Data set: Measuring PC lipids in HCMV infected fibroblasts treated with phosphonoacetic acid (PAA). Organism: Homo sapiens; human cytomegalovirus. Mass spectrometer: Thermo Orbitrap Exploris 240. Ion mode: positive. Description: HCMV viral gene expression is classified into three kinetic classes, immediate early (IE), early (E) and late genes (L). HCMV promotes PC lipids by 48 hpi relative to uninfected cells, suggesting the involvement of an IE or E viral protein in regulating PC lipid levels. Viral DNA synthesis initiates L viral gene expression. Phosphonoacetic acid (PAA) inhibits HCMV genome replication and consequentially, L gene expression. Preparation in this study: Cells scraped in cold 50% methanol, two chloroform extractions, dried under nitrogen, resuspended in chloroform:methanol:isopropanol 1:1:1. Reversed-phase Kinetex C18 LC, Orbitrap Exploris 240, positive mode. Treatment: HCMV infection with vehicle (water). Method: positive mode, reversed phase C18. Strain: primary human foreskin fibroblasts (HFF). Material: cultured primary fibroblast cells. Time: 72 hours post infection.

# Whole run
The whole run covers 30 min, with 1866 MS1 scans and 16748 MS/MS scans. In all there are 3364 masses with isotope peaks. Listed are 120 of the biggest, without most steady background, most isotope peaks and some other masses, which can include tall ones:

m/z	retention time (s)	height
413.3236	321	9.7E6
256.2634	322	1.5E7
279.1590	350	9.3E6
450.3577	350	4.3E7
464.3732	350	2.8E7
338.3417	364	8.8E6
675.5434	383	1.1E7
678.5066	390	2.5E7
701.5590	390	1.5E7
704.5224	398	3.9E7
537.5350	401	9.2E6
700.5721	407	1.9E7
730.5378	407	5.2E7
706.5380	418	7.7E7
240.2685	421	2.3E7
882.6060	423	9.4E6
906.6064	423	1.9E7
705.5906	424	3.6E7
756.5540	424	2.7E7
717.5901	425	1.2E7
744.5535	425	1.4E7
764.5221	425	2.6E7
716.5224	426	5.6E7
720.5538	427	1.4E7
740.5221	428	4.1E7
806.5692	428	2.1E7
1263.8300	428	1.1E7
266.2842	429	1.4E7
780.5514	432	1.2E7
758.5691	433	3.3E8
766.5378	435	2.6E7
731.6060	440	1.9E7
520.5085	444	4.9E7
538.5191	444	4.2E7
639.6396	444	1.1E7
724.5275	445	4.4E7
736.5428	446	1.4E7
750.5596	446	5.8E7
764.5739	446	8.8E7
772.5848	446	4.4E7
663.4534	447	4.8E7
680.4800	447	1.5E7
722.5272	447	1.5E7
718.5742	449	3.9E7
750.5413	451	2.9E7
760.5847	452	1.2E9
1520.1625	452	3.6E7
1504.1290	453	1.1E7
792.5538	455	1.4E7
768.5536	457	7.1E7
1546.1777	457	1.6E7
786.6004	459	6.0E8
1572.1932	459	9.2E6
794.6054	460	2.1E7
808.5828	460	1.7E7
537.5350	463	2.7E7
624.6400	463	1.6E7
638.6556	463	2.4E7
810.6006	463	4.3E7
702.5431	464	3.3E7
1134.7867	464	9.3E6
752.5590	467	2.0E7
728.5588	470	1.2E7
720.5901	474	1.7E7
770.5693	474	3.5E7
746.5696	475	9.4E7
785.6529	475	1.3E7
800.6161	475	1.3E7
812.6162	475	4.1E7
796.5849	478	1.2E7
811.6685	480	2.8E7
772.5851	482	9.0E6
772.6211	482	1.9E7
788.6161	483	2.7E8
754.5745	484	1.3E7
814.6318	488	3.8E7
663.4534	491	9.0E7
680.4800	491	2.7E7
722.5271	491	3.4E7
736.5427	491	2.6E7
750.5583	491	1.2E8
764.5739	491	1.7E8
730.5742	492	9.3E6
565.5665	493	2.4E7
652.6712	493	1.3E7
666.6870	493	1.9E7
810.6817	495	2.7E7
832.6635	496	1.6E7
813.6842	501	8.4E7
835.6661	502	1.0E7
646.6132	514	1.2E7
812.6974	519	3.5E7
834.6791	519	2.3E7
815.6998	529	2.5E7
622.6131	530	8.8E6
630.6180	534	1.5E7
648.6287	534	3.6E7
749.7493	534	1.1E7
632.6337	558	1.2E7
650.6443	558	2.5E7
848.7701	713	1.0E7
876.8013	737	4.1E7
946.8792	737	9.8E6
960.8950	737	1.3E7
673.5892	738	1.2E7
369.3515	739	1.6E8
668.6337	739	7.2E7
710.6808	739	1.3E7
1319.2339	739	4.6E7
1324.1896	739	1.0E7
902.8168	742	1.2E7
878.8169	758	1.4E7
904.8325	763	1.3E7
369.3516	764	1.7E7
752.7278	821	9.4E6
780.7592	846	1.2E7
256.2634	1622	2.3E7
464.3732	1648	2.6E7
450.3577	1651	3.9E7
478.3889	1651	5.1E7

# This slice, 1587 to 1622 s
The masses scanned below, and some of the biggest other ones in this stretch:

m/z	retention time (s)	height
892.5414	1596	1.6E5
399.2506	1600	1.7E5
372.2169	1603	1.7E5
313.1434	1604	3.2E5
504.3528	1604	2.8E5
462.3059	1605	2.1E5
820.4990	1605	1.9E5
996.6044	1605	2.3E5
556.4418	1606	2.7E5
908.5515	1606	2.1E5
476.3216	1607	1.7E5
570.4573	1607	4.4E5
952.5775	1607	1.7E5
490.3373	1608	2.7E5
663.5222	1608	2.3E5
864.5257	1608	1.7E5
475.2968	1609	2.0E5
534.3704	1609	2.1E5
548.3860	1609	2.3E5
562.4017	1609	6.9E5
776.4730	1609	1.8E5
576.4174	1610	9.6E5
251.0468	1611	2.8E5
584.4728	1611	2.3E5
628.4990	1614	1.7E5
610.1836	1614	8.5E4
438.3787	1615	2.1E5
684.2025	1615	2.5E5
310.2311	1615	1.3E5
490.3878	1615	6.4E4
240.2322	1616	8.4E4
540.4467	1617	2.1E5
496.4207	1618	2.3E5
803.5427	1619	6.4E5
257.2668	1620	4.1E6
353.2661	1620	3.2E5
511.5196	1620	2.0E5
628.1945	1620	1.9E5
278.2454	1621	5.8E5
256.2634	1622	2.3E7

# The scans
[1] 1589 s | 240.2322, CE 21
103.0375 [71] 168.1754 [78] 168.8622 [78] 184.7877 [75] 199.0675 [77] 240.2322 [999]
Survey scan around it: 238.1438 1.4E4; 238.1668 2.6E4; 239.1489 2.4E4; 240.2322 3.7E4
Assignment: Best ion formula, uncertain: C15H30NO+.

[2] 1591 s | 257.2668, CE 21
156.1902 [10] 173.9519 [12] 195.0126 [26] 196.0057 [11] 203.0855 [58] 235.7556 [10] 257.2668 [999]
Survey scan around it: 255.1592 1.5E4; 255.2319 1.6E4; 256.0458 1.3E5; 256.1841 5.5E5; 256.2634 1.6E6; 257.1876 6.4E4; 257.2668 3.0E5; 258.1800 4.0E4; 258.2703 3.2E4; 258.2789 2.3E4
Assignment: Best ion formula, uncertain: C16H34NO+. The selected precursor is its M+1 isotope peak.

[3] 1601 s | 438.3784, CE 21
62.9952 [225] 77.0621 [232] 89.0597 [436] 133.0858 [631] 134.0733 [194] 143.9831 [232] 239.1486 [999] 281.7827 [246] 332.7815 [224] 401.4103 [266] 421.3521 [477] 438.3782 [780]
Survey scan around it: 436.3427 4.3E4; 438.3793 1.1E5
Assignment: C23H52NO6+; most likely C23H48O6 as [M+NH4]+. No structure assigned.
Possible structures for C23H48O6 [M+NH4]+ (probability):
- 2-[2-[2-[2-(2-tridecoxyethoxy)ethoxy]ethoxy]ethoxy]ethanol, CCCCCCCCCCCCCOCCOCCOCCOCCOCCO, p=25%
- none of these, p=75%
Peak assignments:
- m/z 134.0733 C9H10O+•
- m/z 239.1486 C10H23O6+
- m/z 421.3521 C23H49O6+ (loss of NH3)
- m/z 438.3782 C23H52NO6+ (precursor)

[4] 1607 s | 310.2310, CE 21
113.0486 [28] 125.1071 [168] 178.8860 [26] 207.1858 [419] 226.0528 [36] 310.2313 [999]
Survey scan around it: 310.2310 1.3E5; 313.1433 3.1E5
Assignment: Best ion formula, uncertain: C17H32N3S+.
Possible structures for C17H31N3S [M+H]+ (probability):
- N,N'-dicyclohexylthiomorpholine-4-carboximidamide, C1CCC(N=C(NC2CCCCC2)N2CCSCC2)CC1, p=14%
- none of these, p=86%
Peak assignments:
- m/z 125.1071 C7H13N2+
- m/z 207.1858 C13H23N2+
- m/z 310.2313 C17H32N3S+ (precursor)

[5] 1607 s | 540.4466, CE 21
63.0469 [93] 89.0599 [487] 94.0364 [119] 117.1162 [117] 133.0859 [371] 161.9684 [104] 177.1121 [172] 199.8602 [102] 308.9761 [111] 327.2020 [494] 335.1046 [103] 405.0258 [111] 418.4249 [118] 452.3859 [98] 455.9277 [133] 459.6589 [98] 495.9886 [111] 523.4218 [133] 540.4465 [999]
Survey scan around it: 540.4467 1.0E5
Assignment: Best ion formula, uncertain: C28H62NO8+.
Possible structures for C28H58O8 [M+NH4]+ (probability):
- CCCCCCCCCCCCCCOCCOCCOCCOCCOCCOCCOCCO, p=34%
- none of these, p=66%
Peak assignments:
- m/z 327.2020 C14H31O8+
- m/z 523.4218 C28H59O8+ (loss of NH3)
- m/z 540.4465 C28H62NO8+ (precursor)

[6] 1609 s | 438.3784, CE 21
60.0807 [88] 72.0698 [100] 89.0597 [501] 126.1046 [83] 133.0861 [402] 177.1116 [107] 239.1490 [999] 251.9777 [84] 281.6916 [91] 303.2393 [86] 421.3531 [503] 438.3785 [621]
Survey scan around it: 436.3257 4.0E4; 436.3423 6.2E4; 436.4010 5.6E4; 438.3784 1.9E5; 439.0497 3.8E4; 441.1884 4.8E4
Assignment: C23H52NO6+; most likely C23H48O6 as [M+NH4]+. No structure assigned. Class: Organooxygen compounds.
Possible structures for C23H48O6 [M+NH4]+ (probability):
- 2-[2-[2-[2-(2-tridecoxyethoxy)ethoxy]ethoxy]ethoxy]ethanol, CCCCCCCCCCCCCOCCOCCOCCOCCOCCO, p=20%
- CCCCCCCCCCCC(C)OCCOCCOCCOCCOCCO (in silico), p=8%
- CC(C)CC(C)CCCC(C)CCOCCOCCOCCOCCOCCO, p=3%
- none of these, p=69%
Peak assignments:
- m/z 239.1490 C10H23O6+
- m/z 421.3531 C23H49O6+ (loss of NH3)
- m/z 438.3785 C23H52NO6+ (precursor)

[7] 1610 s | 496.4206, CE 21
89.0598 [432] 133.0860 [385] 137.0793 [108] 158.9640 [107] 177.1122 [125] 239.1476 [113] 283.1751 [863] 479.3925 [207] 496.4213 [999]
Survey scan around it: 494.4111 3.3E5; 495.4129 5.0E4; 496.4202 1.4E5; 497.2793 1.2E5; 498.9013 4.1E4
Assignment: C26H58NO7+; most likely C26H54O7 as [M+NH4]+. No structure assigned.
Peak assignments:
- m/z 283.1751 C12H27O7+
- m/z 496.4213 C26H58NO7+ (precursor)

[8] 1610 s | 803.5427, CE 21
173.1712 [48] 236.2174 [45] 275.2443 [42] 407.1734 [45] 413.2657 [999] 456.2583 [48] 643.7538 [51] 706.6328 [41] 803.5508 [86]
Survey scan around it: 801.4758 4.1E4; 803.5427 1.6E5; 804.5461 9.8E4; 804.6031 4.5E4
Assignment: Best ion formula, uncertain: C48H76NaO8+.
Peak assignments:
- m/z 413.2657 C24H38NaO4+
- m/z 803.5508 C48H76NaO8+ (precursor)

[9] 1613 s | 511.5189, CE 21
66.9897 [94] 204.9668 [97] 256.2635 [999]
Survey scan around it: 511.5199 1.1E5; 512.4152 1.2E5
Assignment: Best ion formula, uncertain: C32H67N2O2+. A better scan would help confirm this.
Peak assignments:
- m/z 256.2635 C16H34NO+

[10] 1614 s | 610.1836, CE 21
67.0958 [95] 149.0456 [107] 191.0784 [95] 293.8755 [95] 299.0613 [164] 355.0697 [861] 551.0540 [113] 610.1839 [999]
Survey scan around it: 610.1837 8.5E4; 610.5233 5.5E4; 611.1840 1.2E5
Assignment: Reads as siloxane background ion. A better scan would help confirm this.

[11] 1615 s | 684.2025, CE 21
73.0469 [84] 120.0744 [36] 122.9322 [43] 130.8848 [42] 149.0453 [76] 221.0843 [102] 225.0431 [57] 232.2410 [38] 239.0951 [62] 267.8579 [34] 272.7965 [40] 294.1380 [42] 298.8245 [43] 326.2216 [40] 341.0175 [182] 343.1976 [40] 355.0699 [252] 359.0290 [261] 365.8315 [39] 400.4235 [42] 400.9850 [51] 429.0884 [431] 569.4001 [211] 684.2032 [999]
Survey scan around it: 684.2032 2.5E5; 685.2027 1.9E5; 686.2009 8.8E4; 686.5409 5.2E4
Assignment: Reads as siloxane background ion. A better scan would help confirm this.

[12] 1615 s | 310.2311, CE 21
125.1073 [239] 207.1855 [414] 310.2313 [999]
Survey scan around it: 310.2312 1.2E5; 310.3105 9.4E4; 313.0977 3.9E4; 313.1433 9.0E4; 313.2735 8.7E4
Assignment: [M+H]+ of C17H31N3S; best candidate, uncertain: N,N'-dicyclohexylthiomorpholine-4-carboximidamide, C1CCC(N=C(NC2CCCCC2)N2CCSCC2)CC1.
Possible structures for C17H31N3S [M+H]+ (probability):
- N,N'-dicyclohexylthiomorpholine-4-carboximidamide, C1CCC(N=C(NC2CCCCC2)N2CCSCC2)CC1, p=57%
- none of these, p=43%
Peak assignments:
- m/z 125.1073 C7H13N2+
- m/z 207.1855 C13H23N2+
- m/z 310.2313 C17H32N3S+ (precursor)

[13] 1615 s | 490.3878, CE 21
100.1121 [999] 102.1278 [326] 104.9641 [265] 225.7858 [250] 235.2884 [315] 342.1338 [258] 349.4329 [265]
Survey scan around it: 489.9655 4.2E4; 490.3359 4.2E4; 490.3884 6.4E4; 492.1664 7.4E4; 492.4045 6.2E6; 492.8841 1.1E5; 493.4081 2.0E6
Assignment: Best ion formula, uncertain: C30H52NO4+. A better scan would help confirm this. The spectrum may be mixed.

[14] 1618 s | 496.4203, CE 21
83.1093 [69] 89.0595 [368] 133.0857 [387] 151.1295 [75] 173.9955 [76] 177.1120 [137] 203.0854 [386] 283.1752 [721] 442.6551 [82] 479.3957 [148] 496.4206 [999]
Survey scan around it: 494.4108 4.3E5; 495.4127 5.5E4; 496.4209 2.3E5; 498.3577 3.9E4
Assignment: C26H58NO7+; most likely C26H54O7 as [M+NH4]+. No structure assigned.
Peak assignments:
- m/z 283.1752 C12H27O7+
- m/z 496.4206 C26H58NO7+ (precursor)

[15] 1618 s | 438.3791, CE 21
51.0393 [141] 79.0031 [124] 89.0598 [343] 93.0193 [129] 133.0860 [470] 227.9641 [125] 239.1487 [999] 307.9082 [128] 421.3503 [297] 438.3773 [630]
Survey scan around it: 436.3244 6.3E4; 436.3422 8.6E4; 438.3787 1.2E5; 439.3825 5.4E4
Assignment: C23H52NO6+; most likely C23H48O6 as [M+NH4]+. No structure assigned.
Possible structures for C23H48O6 [M+NH4]+ (probability):
- 2-[2-[2-[2-(2-tridecoxyethoxy)ethoxy]ethoxy]ethoxy]ethanol, CCCCCCCCCCCCCOCCOCCOCCOCCOCCO, p=25%
- none of these, p=75%
Peak assignments:
- m/z 239.1487 C10H23O6+
- m/z 438.3773 C23H52NO6+ (precursor)

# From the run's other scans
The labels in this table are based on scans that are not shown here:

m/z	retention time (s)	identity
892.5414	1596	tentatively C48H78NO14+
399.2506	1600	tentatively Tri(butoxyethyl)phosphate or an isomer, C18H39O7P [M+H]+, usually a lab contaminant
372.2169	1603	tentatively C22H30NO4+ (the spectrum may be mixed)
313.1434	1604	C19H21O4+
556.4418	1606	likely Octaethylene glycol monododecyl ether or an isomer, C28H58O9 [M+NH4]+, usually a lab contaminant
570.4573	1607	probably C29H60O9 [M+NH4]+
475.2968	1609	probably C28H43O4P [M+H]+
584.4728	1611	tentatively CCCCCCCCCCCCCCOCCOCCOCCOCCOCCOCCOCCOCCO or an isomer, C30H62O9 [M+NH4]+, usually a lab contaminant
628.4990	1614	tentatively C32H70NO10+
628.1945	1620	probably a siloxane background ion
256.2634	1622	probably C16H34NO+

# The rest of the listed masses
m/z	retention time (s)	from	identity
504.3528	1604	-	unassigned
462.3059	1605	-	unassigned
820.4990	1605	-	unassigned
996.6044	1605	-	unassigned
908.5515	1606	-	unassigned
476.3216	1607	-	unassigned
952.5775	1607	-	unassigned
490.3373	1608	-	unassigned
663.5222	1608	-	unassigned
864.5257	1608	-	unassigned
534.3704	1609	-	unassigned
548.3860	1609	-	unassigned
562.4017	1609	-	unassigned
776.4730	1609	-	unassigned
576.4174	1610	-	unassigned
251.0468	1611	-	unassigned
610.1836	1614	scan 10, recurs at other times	probably a siloxane background ion (perhaps background, or a peak's tail)
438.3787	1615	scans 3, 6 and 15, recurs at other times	probably C23H48O6 [M+NH4]+ (perhaps background, or a peak's tail)
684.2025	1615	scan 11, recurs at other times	probably a siloxane background ion (perhaps background, or a peak's tail)
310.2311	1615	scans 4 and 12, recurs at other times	tentatively N,N'-dicyclohexylthiomorpholine-4-carboximidamide, C17H31N3S [M+H]+ (perhaps background, or a peak's tail)
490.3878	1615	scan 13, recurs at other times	tentatively C30H52NO4+ (the spectrum may be mixed) (perhaps background, or a peak's tail)
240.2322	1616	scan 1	tentatively C15H30NO+
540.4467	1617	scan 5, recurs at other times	tentatively C28H62NO8+ (perhaps background, or a peak's tail)
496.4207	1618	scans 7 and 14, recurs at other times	probably C26H54O7 [M+NH4]+ (perhaps background, or a peak's tail)
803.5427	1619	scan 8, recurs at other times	tentatively C48H76NaO8+ (perhaps background, or a peak's tail)
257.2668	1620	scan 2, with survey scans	probably an isotope peak of 256.2634
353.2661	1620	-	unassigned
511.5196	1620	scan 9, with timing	probably [2M+H]+ of the molecule that gives 256.2634 (C16H33NO)
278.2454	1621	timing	probably [M+Na]+ of the molecule that gives 256.2634 (C16H33NO)

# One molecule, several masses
- At 1622 s, 3 masses probably come from one molecule, C16H33NO: 256.2634 [M+H]+, 278.2454 [M+Na]+ and 511.5196 [2M+H]+.